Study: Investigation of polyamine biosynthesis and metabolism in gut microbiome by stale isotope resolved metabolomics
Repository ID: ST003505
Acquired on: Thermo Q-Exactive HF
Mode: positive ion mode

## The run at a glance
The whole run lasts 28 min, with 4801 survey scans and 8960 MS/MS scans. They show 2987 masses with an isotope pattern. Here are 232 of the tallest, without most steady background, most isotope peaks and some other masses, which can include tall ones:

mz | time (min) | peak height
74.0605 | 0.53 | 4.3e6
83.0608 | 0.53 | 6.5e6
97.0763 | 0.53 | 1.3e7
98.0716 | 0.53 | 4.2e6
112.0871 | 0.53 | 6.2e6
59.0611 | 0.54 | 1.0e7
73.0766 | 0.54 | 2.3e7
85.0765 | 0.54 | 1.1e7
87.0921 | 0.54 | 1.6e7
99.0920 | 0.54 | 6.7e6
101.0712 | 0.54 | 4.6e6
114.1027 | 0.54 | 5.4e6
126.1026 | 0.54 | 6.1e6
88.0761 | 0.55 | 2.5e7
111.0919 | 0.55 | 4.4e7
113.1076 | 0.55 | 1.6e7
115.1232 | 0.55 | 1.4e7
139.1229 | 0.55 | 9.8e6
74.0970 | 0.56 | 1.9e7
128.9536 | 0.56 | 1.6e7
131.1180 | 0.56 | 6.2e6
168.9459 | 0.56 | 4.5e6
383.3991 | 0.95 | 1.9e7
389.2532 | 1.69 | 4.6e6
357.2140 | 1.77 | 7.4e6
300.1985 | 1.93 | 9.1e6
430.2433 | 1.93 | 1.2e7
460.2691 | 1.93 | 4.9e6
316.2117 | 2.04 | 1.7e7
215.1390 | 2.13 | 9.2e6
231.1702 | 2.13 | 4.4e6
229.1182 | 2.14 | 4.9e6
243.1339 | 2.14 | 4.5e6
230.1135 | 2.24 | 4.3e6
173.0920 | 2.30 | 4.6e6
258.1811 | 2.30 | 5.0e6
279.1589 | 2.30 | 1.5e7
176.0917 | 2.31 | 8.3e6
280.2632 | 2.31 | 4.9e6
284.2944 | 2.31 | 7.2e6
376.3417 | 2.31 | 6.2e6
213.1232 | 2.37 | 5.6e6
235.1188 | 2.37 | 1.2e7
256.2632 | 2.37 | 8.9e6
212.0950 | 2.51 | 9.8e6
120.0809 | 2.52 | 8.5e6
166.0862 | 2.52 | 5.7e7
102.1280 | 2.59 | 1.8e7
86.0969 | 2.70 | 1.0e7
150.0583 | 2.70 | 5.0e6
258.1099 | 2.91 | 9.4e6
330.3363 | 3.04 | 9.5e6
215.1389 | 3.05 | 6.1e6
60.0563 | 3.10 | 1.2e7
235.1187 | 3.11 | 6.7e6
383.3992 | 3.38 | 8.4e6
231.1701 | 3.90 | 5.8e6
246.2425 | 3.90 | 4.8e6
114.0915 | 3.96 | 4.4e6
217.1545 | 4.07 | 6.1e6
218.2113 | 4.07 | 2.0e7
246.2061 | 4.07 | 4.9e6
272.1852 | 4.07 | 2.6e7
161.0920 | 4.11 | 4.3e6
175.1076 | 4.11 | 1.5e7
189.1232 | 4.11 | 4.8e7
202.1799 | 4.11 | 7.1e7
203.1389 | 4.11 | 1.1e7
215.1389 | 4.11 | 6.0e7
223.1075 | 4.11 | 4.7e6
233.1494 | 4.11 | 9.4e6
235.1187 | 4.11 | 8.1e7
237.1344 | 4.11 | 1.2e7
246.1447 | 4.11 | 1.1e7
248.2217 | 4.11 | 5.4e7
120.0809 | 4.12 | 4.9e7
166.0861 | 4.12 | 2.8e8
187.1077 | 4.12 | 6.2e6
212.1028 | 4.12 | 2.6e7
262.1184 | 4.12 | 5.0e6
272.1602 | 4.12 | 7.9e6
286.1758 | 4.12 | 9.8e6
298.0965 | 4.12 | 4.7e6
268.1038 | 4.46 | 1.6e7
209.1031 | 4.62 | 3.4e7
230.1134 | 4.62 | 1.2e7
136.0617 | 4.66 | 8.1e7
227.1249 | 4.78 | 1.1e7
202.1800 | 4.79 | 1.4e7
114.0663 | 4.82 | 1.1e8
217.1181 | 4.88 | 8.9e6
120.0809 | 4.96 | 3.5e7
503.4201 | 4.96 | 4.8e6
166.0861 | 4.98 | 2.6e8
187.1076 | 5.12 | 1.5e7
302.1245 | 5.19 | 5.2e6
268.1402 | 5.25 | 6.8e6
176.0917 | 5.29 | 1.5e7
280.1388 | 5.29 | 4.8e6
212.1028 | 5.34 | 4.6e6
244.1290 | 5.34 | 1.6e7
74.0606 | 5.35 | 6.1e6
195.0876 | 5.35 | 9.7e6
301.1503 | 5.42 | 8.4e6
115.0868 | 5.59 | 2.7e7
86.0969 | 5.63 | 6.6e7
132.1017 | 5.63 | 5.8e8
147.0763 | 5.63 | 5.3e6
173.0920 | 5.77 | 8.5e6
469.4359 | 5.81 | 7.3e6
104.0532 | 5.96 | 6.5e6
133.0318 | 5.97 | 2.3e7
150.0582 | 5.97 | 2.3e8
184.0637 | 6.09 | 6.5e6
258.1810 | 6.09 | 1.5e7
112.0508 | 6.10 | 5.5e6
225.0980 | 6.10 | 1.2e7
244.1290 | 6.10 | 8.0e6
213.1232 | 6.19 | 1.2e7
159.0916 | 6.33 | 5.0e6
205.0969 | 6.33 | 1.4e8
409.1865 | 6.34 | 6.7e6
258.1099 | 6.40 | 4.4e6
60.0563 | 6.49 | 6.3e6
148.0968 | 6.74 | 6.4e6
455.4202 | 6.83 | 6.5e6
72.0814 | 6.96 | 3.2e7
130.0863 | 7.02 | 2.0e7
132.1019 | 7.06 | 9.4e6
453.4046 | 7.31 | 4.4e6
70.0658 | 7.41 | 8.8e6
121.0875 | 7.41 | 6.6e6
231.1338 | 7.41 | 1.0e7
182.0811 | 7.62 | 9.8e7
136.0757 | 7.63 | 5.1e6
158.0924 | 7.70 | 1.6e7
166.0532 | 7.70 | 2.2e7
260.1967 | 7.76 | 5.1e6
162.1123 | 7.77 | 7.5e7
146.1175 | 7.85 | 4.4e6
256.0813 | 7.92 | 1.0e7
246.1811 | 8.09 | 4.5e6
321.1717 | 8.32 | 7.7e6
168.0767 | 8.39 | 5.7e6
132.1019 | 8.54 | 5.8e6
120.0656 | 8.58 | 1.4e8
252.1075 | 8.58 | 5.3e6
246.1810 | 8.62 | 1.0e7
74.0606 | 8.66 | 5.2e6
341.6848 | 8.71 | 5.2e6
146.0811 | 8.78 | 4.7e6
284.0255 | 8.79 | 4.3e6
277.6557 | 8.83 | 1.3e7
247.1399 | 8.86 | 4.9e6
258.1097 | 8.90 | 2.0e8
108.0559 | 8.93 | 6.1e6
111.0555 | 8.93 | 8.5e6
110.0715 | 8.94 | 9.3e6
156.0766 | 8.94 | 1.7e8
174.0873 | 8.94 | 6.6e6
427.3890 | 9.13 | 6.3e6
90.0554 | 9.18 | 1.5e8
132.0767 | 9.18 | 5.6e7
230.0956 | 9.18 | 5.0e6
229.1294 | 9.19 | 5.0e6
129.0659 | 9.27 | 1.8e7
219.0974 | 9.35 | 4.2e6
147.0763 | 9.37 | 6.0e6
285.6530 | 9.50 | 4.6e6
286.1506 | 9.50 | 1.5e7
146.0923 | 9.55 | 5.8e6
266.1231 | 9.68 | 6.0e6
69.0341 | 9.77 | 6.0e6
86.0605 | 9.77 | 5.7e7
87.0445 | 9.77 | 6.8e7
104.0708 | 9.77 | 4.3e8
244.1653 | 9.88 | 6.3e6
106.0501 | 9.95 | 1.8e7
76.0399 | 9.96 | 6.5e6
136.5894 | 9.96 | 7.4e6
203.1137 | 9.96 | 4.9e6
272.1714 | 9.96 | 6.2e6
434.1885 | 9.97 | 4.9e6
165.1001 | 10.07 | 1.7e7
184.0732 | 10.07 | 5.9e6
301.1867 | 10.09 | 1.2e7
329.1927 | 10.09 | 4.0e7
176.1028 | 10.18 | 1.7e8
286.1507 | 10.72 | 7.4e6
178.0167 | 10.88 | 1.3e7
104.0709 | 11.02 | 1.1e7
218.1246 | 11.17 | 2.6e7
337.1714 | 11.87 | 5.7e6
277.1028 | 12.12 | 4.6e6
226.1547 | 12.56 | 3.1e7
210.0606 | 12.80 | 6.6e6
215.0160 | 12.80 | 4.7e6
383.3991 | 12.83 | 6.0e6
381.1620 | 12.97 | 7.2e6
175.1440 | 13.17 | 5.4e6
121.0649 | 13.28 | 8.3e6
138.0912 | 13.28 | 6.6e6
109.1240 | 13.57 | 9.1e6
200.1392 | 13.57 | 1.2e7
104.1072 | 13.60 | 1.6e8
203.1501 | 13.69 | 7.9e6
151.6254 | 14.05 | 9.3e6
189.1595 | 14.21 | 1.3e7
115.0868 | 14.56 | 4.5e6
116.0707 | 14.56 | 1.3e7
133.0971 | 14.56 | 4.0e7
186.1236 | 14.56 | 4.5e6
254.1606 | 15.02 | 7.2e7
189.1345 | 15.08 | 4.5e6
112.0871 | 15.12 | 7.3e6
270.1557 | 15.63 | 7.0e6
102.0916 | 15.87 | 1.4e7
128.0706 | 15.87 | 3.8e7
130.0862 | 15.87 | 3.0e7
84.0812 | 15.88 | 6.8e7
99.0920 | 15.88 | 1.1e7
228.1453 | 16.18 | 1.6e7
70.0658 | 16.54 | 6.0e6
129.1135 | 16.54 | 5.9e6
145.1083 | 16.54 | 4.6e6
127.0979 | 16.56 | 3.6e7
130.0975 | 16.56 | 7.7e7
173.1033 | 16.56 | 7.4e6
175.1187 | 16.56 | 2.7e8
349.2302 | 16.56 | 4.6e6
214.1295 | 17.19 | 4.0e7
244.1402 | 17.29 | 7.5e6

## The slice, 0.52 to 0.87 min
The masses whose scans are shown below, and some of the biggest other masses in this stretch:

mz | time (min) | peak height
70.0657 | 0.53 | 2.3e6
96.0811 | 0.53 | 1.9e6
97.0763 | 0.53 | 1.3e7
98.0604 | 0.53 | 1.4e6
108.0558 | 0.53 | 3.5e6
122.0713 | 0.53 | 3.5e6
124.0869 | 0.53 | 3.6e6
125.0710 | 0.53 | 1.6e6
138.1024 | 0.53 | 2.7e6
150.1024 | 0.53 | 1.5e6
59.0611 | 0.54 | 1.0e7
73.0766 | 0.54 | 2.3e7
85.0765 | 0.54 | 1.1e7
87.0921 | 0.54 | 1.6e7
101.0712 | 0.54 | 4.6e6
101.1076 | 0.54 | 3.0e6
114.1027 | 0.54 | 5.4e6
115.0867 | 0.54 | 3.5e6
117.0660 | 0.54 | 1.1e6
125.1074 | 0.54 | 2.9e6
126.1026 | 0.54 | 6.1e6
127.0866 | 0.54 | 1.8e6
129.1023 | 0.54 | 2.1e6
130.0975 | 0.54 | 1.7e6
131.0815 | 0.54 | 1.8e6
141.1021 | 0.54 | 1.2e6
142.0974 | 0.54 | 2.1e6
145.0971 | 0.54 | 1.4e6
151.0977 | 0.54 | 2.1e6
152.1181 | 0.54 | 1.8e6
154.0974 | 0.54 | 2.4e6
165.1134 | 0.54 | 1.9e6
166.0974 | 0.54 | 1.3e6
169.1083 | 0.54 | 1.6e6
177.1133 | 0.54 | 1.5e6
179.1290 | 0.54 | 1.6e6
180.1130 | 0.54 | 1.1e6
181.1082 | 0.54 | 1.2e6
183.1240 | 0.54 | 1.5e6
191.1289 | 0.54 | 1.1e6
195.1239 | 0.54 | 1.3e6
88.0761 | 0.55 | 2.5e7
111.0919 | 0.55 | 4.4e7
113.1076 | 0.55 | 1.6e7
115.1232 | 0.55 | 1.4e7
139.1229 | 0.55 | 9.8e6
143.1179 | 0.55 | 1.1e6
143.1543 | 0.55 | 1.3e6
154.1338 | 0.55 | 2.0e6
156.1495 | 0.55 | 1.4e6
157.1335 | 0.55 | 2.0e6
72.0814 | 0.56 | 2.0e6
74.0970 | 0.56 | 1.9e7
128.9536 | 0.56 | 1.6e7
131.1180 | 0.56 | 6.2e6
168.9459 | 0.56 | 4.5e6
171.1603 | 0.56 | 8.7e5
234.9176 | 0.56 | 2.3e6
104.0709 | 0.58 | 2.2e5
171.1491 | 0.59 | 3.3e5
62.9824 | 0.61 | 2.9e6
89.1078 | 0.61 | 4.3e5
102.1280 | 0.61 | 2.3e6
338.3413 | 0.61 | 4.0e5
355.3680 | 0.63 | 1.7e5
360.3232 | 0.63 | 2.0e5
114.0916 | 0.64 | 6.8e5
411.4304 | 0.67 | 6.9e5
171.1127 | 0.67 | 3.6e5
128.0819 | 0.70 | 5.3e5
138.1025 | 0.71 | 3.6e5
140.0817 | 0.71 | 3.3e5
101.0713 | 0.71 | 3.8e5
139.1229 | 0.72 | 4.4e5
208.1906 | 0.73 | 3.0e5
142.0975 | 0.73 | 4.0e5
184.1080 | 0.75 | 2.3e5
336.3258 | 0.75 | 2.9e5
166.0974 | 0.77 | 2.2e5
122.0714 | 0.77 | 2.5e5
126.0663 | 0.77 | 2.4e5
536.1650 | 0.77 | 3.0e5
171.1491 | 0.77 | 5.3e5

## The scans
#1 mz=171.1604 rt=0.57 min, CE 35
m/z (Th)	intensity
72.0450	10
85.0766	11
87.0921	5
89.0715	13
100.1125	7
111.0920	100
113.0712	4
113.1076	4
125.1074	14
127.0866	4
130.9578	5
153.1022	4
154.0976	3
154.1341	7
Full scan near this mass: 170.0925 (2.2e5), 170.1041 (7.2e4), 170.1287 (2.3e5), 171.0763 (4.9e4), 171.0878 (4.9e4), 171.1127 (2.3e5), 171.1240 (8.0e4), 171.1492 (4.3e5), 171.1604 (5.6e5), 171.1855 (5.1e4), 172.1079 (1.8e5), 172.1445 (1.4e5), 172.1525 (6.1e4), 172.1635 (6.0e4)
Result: Likely formula C8H18N4 ([M+H]+, ion C8H19N4+). Estimated probability 0.73. The spectrum may be mixed.
Peak formulas, by exact mass: 85.0766 C4H9N2+ (loss of C4H10N2); 87.0921 C4H11N2+ (loss of C4H8N2); 100.1125 C6H14N+ (loss of C2H5N3); 111.0920 C6H11N2+ (loss of C2H8N2); 125.1074 C7H13N2+ (loss of CH6N2); 154.1341 C8H16N3+ (loss of NH3)

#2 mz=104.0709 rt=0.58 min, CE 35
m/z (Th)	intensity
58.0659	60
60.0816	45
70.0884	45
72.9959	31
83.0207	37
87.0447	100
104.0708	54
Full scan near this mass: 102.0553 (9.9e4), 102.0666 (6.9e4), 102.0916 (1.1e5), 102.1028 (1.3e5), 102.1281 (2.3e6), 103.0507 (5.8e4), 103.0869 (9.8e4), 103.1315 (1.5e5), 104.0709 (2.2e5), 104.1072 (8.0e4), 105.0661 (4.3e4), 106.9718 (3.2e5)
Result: Ion formula probably C4H10NO2+. Estimated probability 0.85.
Peak formulas, by exact mass: 58.0659 C3H8N+ (loss of CH2O2); 60.0816 C3H10N+ (loss of CO2); 87.0447 C4H7O2+ (loss of NH3); 104.0708 C4H10NO2+ (precursor)

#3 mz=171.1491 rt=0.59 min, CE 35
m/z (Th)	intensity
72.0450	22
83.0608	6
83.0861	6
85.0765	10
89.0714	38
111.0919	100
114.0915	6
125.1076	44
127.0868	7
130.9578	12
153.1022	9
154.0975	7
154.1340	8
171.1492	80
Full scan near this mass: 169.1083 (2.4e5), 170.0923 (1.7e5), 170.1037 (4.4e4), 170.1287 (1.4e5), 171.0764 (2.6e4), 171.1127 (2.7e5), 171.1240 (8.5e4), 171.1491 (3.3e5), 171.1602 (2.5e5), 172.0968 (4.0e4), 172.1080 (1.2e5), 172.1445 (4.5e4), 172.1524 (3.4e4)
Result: Likely formula C9H18N2O ([M+H]+, ion C9H19N2O+). Estimated probability 0.95.
Candidates for C9H18N2O [M+H]+, with the chance of each: 0.12 3-Cyclohexyl-1,1-dimethylurea, CN(C)C(=O)NC1CCCCC1; 0.88 something else
Peak formulas, by exact mass: 72.0450 C3H6NO+ (loss of C6H13N); 83.0608 C4H7N2+ (loss of C5H12O); 83.0861 C6H11+ (loss of C3H8N2O); 85.0765 C4H9N2+ (loss of C5H10O); 89.0714 C3H9N2O+ (loss of C6H10); 111.0919 C6H11N2+ (loss of C3H8O); 114.0915 C6H12NO+ (loss of C3H7N); 125.1076 C7H13N2+ (loss of C2H6O); 127.0868 C6H11N2O+ (loss of C3H8); 171.1492 C9H19N2O+ (precursor)

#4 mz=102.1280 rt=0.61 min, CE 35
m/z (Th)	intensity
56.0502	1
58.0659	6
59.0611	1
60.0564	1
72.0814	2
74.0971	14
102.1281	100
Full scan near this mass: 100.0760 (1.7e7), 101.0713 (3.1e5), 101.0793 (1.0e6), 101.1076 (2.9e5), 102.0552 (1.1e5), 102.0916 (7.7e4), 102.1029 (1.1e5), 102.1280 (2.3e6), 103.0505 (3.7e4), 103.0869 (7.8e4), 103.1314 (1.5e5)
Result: Likely formula C6H15N ([M+H]+, ion C6H16N+). Estimated probability 0.92. Likely class: Organonitrogen compounds.
Candidates for C6H15N [M+H]+, with the chance of each: 0.45 Triethylamine, CCN(CC)CC; 0.55 something else
Peak formulas, by exact mass: 58.0659 C3H8N+ (loss of C3H8); 72.0814 C4H10N+ (loss of C2H6); 74.0971 C4H12N+ (loss of C2H4); 102.1281 C6H16N+ (precursor)

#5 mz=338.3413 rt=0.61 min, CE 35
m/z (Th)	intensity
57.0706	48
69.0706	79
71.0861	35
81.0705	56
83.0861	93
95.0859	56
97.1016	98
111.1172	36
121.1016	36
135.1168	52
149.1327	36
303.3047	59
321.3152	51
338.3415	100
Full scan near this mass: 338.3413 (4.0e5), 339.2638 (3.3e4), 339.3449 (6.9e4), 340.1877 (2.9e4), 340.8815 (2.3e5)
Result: FA 22:1 amide, C22H43NO, [M+H]+ (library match).
Peak formulas, by exact mass: 57.0706 C4H9+; 69.0706 C5H9+; 71.0861 C5H11+; 81.0705 C6H9+; 83.0861 C6H11+; 95.0859 C7H11+; 97.1016 C7H13+; 111.1172 C8H15+; 121.1016 C9H13+; 135.1168 C10H15+; 149.1327 C11H17+; 303.3047 C22H39+ (loss of H2O + NH3); 321.3152 C22H41O+ (loss of NH3); 338.3415 C22H44NO+ (precursor)

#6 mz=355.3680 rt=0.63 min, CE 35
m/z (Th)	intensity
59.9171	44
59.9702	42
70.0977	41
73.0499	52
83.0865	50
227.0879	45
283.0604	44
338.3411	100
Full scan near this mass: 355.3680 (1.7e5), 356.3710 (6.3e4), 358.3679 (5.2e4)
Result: Ion formula probably C22H47N2O+. Much of the strong signal is not assigned to this ion.

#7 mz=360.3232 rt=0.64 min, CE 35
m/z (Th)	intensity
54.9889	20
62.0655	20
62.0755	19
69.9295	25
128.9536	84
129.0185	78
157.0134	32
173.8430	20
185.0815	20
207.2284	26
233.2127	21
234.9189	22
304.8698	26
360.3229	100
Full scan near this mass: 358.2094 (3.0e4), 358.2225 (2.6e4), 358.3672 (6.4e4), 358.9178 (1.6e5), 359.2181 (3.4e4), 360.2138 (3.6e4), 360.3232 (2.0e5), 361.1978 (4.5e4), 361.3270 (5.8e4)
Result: Ion formula probably C22H43NNaO+. This ion alone may not settle the call. Much of the strong signal is not assigned to this ion.

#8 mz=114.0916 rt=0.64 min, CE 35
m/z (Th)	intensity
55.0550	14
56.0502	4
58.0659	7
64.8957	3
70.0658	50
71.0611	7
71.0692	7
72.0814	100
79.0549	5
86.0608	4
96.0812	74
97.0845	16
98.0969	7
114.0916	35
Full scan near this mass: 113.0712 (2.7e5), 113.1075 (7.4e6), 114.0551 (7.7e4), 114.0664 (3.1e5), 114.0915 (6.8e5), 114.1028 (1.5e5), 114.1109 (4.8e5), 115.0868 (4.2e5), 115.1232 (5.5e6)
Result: Likely formula C6H11NO ([M+H]+, ion C6H12NO+). Estimated probability 0.73. The spectrum may be mixed.
Peak formulas, by exact mass: 55.0550 C4H7+ (loss of C2H5NO); 58.0659 C3H8N+ (loss of C3H4O); 70.0658 C4H8N+ (loss of C2H4O); 72.0814 C4H10N+ (loss of C2H2O); 79.0549 C6H7+ (loss of H2O + NH3); 86.0608 C4H8NO+ (loss of C2H4); 96.0812 C6H10N+ (loss of H2O); 114.0916 C6H12NO+ (precursor)

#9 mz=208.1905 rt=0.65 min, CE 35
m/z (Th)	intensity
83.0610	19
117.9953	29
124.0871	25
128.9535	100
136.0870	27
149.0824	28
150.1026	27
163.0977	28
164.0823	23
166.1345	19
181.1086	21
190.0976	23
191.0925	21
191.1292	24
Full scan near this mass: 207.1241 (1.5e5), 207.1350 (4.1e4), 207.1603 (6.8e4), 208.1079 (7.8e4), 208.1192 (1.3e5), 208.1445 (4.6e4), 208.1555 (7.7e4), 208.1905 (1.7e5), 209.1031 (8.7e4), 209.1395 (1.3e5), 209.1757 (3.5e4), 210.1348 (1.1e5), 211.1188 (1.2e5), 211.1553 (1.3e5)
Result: Unknown. The spectrum may be mixed.

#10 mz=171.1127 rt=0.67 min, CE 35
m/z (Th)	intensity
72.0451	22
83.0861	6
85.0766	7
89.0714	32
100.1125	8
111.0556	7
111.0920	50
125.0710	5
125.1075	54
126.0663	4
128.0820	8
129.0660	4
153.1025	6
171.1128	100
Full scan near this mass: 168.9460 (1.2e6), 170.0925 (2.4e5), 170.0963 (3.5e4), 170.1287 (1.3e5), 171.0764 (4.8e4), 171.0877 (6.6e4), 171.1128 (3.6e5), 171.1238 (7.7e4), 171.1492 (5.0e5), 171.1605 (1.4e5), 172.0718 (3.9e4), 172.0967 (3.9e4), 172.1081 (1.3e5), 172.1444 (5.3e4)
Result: Likely formula C8H14N2O2 ([M+H]+, ion C8H15N2O2+). Estimated probability 0.84. The spectrum may be mixed.
Peak formulas, by exact mass: 72.0451 C3H6NO+ (loss of C5H9NO); 83.0861 C6H11+ (loss of C2H4N2O2); 85.0766 C4H9N2+ (loss of C4H6O2); 89.0714 C3H9N2O+ (loss of C5H6O); 100.1125 C6H14N+ (loss of C2HNO2); 111.0556 C5H7N2O+ (loss of C3H8O); 111.0920 C6H11N2+ (loss of C2H4O2); 125.0710 C6H9N2O+ (loss of C2H6O); 125.1075 C7H13N2+ (loss of CH2O2); 129.0660 C5H9N2O2+ (loss of C3H6); 153.1025 C8H13N2O+ (loss of H2O); 171.1128 C8H15N2O2+ (precursor)

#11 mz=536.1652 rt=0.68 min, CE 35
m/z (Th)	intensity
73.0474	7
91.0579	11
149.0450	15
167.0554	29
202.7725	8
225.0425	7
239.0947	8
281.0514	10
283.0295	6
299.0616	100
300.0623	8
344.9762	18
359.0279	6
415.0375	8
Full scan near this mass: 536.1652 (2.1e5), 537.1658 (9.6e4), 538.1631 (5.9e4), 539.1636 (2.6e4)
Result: Reads as siloxane background ion. Estimated probability 0.95.

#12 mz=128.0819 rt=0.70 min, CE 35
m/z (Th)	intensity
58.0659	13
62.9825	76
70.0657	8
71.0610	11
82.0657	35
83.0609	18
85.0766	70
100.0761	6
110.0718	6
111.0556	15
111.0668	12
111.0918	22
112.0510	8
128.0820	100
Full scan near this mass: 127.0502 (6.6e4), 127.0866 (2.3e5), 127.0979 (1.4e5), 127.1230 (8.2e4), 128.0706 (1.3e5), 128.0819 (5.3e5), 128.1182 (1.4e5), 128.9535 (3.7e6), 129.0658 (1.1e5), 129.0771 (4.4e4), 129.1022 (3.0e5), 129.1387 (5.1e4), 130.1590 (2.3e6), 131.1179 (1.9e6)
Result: The ion is C5H10N3O+.

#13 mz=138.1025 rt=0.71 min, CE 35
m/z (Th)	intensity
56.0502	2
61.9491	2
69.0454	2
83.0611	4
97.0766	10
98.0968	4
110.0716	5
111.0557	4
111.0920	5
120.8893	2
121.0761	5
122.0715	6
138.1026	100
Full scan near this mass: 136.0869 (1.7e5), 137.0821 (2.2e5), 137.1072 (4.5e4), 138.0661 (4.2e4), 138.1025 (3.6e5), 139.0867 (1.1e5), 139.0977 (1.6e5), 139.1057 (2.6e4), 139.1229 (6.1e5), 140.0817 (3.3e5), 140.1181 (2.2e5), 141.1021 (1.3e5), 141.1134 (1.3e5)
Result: The ion is C7H12N3+. Estimated probability 0.98.
Peak formulas, by exact mass: 56.0502 C3H6N+ (loss of C4H6N2); 69.0454 C3H5N2+ (loss of C4H7N); 83.0611 C4H7N2+ (loss of C3H5N); 97.0766 C5H9N2+ (loss of C2H3N); 98.0968 C6H12N+ (loss of CN2); 110.0716 C5H8N3+ (loss of C2H4); 111.0920 C6H11N2+ (loss of HCN); 121.0761 C7H9N2+ (loss of NH3); 122.0715 C6H8N3+ (loss of CH4); 138.1026 C7H12N3+ (precursor)

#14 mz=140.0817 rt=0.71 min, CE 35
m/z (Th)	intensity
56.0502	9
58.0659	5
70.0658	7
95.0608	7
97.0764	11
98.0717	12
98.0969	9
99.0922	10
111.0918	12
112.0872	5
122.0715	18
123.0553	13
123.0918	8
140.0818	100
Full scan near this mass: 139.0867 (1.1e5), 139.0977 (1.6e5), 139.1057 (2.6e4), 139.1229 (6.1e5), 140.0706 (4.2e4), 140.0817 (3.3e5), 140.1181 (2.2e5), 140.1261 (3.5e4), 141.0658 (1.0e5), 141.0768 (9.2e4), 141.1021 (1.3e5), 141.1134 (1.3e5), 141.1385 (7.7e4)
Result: The ion is C6H10N3O+. Estimated probability 0.98.
Candidates for C6H9N3O [M+H]+, with the chance of each: 0.09 histidinal, NC(C=O)Cc1c[nH]cn1; 0.06 2,5,6,7-tetrahydro-1H-[1,2,4]triazolo[4,3-a]pyridin-3-one, O=C1NNC2=CCCCN12; 0.04 1,2,3a,4,5,6-hexahydropyrazolo[3,4-b]pyridin-3-one, O=C1NNC2=NCCCC12; 0.81 something else
Peak formulas, by exact mass: 56.0502 C3H6N+ (loss of C3H4N2O); 58.0659 C3H8N+ (loss of C3H2N2O); 70.0658 C4H8N+ (loss of C2H2N2O); 95.0608 C5H7N2+ (loss of CH3NO); 97.0764 C5H9N2+ (loss of HNCO); 98.0717 C4H8N3+ (loss of C2H2O); 112.0872 C5H10N3+ (loss of CO); 122.0715 C6H8N3+ (loss of H2O); 123.0553 C6H7N2O+ (loss of NH3); 140.0818 C6H10N3O+ (precursor)

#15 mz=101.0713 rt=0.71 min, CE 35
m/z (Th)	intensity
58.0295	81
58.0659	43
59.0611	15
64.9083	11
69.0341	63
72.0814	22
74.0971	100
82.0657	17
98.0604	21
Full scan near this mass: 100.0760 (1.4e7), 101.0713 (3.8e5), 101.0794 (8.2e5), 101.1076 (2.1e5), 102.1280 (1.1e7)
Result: Ion formula probably C4H9N2O+. The spectrum may be mixed.

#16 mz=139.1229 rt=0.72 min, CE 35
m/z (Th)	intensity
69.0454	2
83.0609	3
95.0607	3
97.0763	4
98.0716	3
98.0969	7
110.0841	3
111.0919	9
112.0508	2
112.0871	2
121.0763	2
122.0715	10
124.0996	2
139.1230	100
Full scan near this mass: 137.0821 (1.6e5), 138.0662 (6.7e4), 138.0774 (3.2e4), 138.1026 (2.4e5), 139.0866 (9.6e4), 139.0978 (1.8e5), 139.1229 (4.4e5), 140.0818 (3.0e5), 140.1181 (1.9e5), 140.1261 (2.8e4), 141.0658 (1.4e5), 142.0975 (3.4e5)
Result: Ion formula probably C8H15N2+.

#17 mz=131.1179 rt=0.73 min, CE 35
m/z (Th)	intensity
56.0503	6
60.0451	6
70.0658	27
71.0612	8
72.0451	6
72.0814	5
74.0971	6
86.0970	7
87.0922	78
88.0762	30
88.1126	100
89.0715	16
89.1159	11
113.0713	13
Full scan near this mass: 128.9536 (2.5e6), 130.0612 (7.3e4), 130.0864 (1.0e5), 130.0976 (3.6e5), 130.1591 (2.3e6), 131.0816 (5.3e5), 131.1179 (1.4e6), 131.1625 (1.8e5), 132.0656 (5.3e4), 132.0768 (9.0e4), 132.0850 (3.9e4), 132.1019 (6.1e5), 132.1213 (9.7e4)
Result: Likely formula C6H14N2O ([M+H]+, ion C6H15N2O+). Estimated probability 0.85.
Peak formulas, by exact mass: 56.0503 C3H6N+ (loss of C3H9NO); 60.0451 C2H6NO+ (loss of C4H9N); 70.0658 C4H8N+ (loss of C2H7NO); 71.0612 C3H7N2+ (loss of C3H8O); 72.0451 C3H6NO+ (loss of C3H9N); 72.0814 C4H10N+ (loss of C2H5NO); 74.0971 C4H12N+ (loss of C2H3NO); 86.0970 C5H12N+ (loss of CH3NO); 87.0922 C4H11N2+ (loss of C2H4O); 88.0762 C4H10NO+ (loss of C2H5N); 88.1126 C5H14N+ (loss of HNCO); 89.0715 C3H9N2O+ (loss of C3H6)

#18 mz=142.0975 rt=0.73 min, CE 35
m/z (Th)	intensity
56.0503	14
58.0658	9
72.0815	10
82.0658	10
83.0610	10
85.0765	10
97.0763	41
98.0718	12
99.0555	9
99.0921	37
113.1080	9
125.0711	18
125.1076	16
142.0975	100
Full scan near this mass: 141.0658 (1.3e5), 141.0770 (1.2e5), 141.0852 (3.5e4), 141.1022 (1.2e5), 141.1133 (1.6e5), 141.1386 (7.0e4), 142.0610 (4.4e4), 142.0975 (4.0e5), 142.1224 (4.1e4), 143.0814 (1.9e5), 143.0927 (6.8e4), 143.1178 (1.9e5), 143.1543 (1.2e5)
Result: The ion is C6H12N3O+. Estimated probability 0.98.
Peak formulas, by exact mass: 56.0503 C3H6N+ (loss of C3H6N2O); 58.0658 C3H8N+ (loss of C3H4N2O); 72.0815 C4H10N+ (loss of C2H2N2O); 82.0658 C5H8N+ (loss of CH4N2O); 83.0610 C4H7N2+ (loss of C2H5NO); 85.0765 C4H9N2+ (loss of C2H3NO); 97.0763 C5H9N2+ (loss of CH3NO); 98.0718 C4H8N3+ (loss of C2H4O); 99.0555 C4H7N2O+ (loss of C2H5N); 99.0921 C5H11N2+ (loss of HNCO); 125.0711 C6H9N2O+ (loss of NH3); 142.0975 C6H12N3O+ (precursor)

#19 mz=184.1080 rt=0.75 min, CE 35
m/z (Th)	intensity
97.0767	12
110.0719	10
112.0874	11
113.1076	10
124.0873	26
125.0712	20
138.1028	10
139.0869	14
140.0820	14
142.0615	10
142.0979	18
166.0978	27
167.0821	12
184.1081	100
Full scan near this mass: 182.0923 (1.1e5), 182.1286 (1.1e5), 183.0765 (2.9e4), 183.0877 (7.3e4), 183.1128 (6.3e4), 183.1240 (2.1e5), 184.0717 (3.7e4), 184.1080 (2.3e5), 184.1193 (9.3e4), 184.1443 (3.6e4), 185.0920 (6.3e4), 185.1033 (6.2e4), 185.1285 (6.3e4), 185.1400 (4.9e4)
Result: Likely formula C8H13N3O2 ([M+H]+, ion C8H14N3O2+). Estimated probability 0.84.
Peak formulas, by exact mass: 97.0767 C5H9N2+ (loss of C3H5NO2); 110.0719 C5H8N3+ (loss of C3H6O2); 112.0874 C5H10N3+ (loss of C3H4O2); 113.1076 C6H13N2+ (loss of C2HNO2); 124.0873 C6H10N3+ (loss of C2H4O2); 125.0712 C6H9N2O+ (loss of C2H5NO); 138.1028 C7H12N3+ (loss of CH2O2); 139.0869 C7H11N2O+ (loss of CH3NO); 140.0820 C6H10N3O+ (loss of C2H4O); 142.0615 C5H8N3O2+ (loss of C3H6); 142.0979 C6H12N3O+ (loss of C2H2O); 166.0978 C8H12N3O+ (loss of H2O); 167.0821 C8H11N2O2+ (loss of NH3); 184.1081 C8H14N3O2+ (precursor)

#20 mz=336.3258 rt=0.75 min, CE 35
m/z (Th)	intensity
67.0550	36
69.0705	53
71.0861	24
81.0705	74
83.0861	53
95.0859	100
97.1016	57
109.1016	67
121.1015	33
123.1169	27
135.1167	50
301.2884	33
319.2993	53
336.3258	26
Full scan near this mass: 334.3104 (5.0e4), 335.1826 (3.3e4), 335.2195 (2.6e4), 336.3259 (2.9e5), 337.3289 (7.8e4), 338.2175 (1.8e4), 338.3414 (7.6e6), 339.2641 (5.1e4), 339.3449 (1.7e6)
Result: Likely formula C22H41NO ([M+H]+, ion C22H42NO+). Estimated probability 0.90.
Peak formulas, by exact mass: 67.0550 C5H7+; 69.0705 C5H9+; 71.0861 C5H11+; 81.0705 C6H9+; 83.0861 C6H11+; 95.0859 C7H11+; 97.1016 C7H13+; 109.1016 C8H13+; 121.1015 C9H13+; 123.1169 C9H15+; 135.1167 C10H15+; 319.2993 C22H39O+ (loss of NH3); 336.3258 C22H42NO+ (precursor)

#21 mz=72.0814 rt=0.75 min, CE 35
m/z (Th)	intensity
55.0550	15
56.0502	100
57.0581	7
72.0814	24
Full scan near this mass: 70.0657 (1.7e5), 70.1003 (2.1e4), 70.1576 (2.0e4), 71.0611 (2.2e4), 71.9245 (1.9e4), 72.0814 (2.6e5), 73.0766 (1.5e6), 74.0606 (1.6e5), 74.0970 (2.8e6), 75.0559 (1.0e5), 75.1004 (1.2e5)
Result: Likely formula C4H9N ([M+H]+, ion C4H10N+). Estimated probability 0.87.
Candidates for C4H9N [M+H]+, with the chance of each: 0.43 Pyrrolidine, C1CCNC1; 0.08 3-Buten-1-amine, C=CCCN; 0.03 cyclopropyl(methanidyl)azanium, [CH2-][NH2+]C1CC1; 0.46 something else
Peak formulas, by exact mass: 55.0550 C4H7+ (loss of NH3); 56.0502 C3H6N+ (loss of CH4); 72.0814 C4H10N+ (precursor)

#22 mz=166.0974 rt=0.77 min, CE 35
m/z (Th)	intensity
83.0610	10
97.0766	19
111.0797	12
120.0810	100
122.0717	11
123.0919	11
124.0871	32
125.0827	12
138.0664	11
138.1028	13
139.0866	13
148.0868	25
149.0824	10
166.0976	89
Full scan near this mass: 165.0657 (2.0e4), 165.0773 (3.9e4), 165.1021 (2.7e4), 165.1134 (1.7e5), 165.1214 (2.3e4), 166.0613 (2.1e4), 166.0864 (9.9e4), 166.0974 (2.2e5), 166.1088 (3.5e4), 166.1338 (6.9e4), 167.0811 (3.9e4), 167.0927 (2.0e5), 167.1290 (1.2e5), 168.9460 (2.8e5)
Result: Ion formula probably C8H12N3O+. Estimated probability 0.90. The spectrum may be mixed.
Peak formulas, by exact mass: 83.0610 C4H7N2+ (loss of C4H5NO); 97.0766 C5H9N2+ (loss of C3H3NO); 122.0717 C6H8N3+ (loss of C2H4O); 123.0919 C7H11N2+ (loss of HNCO); 124.0871 C6H10N3+ (loss of C2H2O); 138.0664 C6H8N3O+ (loss of C2H4); 138.1028 C7H12N3+ (loss of CO); 139.0866 C7H11N2O+ (loss of HCN); 148.0868 C8H10N3+ (loss of H2O); 166.0976 C8H12N3O+ (precursor)

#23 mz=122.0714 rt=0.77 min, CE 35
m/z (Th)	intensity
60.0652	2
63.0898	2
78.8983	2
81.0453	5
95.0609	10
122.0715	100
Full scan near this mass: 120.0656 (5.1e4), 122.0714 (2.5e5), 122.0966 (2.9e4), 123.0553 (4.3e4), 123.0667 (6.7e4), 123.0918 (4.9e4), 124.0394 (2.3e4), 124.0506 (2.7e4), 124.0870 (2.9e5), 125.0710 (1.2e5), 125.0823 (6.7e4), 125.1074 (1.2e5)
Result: Ion formula probably C6H8N3+. Estimated probability 0.74.
Peak formulas, by exact mass: 81.0453 C4H5N2+ (loss of C2H3N); 95.0609 C5H7N2+ (loss of HCN); 122.0715 C6H8N3+ (precursor)

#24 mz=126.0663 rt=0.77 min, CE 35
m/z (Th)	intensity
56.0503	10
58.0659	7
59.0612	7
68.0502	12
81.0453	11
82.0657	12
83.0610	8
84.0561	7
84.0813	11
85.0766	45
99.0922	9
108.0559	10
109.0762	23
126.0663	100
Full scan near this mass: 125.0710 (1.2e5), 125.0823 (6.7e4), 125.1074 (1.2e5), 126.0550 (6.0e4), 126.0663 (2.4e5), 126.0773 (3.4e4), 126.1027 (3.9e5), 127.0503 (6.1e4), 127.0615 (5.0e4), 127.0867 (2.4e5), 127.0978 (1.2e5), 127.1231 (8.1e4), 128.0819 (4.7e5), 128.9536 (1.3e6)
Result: Likely formula C5H7N3O ([M+H]+, ion C5H8N3O+). The spectrum may be mixed.

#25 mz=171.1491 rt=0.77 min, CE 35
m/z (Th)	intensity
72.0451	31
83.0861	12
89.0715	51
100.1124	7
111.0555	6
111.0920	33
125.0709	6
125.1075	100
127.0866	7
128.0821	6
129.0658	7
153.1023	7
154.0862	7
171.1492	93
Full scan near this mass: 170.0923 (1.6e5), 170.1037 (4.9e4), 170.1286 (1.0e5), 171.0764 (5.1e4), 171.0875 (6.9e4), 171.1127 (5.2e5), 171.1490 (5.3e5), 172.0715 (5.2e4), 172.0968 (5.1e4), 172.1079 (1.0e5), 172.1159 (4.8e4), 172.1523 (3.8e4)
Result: Likely formula C9H18N2O ([M+H]+, ion C9H19N2O+). Estimated probability 0.84. The spectrum may be mixed.
Peak formulas, by exact mass: 72.0451 C3H6NO+ (loss of C6H13N); 83.0861 C6H11+ (loss of C3H8N2O); 89.0715 C3H9N2O+ (loss of C6H10); 100.1124 C6H14N+ (loss of C3H5NO); 111.0920 C6H11N2+ (loss of C3H8O); 125.1075 C7H13N2+ (loss of C2H6O); 127.0866 C6H11N2O+ (loss of C3H8); 171.1492 C9H19N2O+ (precursor)

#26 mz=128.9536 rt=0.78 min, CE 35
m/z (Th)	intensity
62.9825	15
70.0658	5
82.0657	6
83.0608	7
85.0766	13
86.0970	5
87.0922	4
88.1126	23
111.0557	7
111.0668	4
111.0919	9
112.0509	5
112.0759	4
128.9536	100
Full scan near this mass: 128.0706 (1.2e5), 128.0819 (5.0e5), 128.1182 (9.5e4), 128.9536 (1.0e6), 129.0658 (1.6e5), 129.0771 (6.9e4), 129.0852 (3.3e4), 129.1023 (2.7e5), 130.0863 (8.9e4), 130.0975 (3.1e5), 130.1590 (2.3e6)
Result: No annotation.

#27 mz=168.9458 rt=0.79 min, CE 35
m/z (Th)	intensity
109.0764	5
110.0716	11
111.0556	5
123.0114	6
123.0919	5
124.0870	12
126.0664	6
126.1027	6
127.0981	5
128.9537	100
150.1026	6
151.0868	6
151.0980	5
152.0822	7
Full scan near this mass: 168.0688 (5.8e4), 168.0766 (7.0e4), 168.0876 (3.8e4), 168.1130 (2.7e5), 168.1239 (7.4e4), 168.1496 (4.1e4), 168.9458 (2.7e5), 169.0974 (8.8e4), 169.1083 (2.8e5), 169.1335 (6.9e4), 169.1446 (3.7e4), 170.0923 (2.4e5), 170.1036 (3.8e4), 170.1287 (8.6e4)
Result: Unassigned. The spectrum may be mixed.

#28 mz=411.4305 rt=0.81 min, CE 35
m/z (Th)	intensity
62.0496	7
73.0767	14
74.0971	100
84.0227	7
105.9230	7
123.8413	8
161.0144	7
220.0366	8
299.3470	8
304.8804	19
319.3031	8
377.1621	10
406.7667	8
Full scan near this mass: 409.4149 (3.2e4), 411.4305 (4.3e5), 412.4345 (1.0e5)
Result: Candidate ion formulas, none certain: C26H55N2O+ 0.49. By mass alone: 74.0971 C4H12N+, 73.0767 C3H9N2+.

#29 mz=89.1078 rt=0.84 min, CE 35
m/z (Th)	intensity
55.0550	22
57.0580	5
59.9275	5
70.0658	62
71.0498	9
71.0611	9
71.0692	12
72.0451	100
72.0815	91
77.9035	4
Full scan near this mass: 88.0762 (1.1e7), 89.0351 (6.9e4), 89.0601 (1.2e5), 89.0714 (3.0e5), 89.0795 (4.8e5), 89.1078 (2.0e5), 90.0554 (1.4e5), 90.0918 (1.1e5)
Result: Precursor loses NH3 to 72.0815. By mass alone: 72.0815 C4H10N+. The spectrum may be mixed.

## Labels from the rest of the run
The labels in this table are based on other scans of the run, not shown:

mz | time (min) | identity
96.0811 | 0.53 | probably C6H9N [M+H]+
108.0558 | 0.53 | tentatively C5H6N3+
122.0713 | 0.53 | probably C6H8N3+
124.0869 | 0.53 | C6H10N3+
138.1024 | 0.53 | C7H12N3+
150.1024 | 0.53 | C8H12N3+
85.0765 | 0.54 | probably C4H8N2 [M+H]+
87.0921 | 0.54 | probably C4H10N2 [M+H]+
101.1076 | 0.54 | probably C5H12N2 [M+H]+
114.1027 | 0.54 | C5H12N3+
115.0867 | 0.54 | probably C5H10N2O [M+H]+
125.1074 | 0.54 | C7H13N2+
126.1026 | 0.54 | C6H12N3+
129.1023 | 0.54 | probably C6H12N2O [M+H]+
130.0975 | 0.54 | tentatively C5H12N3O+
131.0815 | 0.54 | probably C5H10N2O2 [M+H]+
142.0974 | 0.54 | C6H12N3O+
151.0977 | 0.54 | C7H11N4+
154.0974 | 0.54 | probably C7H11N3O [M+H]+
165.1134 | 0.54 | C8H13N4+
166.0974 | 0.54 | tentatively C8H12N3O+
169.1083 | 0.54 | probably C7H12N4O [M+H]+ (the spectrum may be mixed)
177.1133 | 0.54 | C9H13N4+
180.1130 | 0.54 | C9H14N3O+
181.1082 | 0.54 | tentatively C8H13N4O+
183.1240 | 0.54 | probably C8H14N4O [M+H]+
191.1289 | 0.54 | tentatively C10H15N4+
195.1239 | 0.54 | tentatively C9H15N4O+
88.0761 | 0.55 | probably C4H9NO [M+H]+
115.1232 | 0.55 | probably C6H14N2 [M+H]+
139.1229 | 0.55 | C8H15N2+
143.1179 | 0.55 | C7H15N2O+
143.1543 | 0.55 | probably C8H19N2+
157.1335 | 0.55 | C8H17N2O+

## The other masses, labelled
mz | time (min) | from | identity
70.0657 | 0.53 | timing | probably [M+H-H2O]+ of the molecule that gives 88.0761 (C4H9NO)
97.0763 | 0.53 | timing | probably [M+H-H2O]+ of the molecule that gives 115.0867 (C5H10N2O)
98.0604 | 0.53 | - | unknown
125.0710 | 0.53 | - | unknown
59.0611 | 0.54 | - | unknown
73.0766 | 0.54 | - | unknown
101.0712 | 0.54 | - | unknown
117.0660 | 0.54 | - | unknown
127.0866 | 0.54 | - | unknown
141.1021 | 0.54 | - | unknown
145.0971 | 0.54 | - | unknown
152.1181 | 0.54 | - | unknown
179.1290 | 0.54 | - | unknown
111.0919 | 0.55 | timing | probably [M+H-H2O]+ of the molecule that gives 129.1023 (C6H12N2O)
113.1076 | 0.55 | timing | probably [M+NH4]+ of the molecule that gives 96.0811 (C6H9N)
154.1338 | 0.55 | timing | probably [M+H-NH3]+ of the molecule that gives 171.1603 (C8H18N4)
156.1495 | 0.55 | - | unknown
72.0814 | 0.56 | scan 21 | probably C4H9N [M+H]+
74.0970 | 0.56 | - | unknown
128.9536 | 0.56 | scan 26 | unknown
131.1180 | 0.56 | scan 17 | probably C6H14N2O [M+H]+
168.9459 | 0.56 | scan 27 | unknown
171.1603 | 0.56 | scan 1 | probably C8H18N4 [M+H]+ (the spectrum may be mixed)
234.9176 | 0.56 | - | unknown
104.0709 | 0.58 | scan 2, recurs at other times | tentatively C4H10NO2+ (perhaps background, or a peak's tail)
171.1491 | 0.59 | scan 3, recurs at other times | probably C9H18N2O [M+H]+ (perhaps background, or a peak's tail)
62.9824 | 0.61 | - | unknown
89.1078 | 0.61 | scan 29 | unknown
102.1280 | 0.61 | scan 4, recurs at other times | probably C6H15N [M+H]+ (perhaps background, or a peak's tail)
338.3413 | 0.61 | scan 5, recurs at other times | putatively FA 22:1 amide, C22H43NO [M+H]+, usually a lab contaminant (perhaps background, or a peak's tail)
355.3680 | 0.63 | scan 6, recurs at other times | tentatively C22H47N2O+ (the spectrum may be mixed) (perhaps background, or a peak's tail)
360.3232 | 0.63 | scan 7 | tentatively C22H43NNaO+ (the spectrum may be mixed)
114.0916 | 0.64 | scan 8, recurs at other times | probably C6H11NO [M+H]+ (the spectrum may be mixed) (perhaps background, or a peak's tail)
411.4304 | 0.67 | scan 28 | unknown
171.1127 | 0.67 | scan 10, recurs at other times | probably C8H14N2O2 [M+H]+ (the spectrum may be mixed) (perhaps background, or a peak's tail)
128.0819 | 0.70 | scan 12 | probably C5H10N3O+
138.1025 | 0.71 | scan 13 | C7H12N3+
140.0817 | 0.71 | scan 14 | C6H10N3O+
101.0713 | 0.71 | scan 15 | tentatively C4H9N2O+ (the spectrum may be mixed)
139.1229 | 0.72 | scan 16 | tentatively C8H15N2+
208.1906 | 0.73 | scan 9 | unknown
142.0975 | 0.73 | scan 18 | C6H12N3O+
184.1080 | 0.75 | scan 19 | probably C8H13N3O2 [M+H]+
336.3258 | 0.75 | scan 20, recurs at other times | probably C22H41NO [M+H]+ (perhaps background, or a peak's tail)
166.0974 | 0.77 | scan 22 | tentatively C8H12N3O+ (the spectrum may be mixed)
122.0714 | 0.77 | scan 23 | tentatively C6H8N3+
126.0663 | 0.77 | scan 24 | probably C5H7N3O [M+H]+ (the spectrum may be mixed)
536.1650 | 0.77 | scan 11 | probably a siloxane background ion
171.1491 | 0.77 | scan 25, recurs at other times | probably C9H18N2O [M+H]+ (the spectrum may be mixed) (perhaps background, or a peak's tail)

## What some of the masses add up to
- At 0.53 min, 2 masses probably come from one molecule, C6H9N: 96.0811 [M+H]+ and 113.1076 [M+NH4]+.
- At 0.54 min, 2 masses probably come from one molecule, C5H10N2O: 115.0867 [M+H]+ and 97.0763 [M+H-H2O]+.
- At 0.54 min, 2 masses probably come from one molecule, C6H12N2O: 129.1023 [M+H]+ and 111.0919 [M+H-H2O]+.
- At 0.55 min, 2 masses probably come from one molecule, C4H9NO: 88.0761 [M+H]+ and 70.0657 [M+H-H2O]+.
- At 0.56 min, 2 masses probably come from one molecule, C8H18N4: 171.1603 [M+H]+ and 154.1338 [M+H-NH3]+.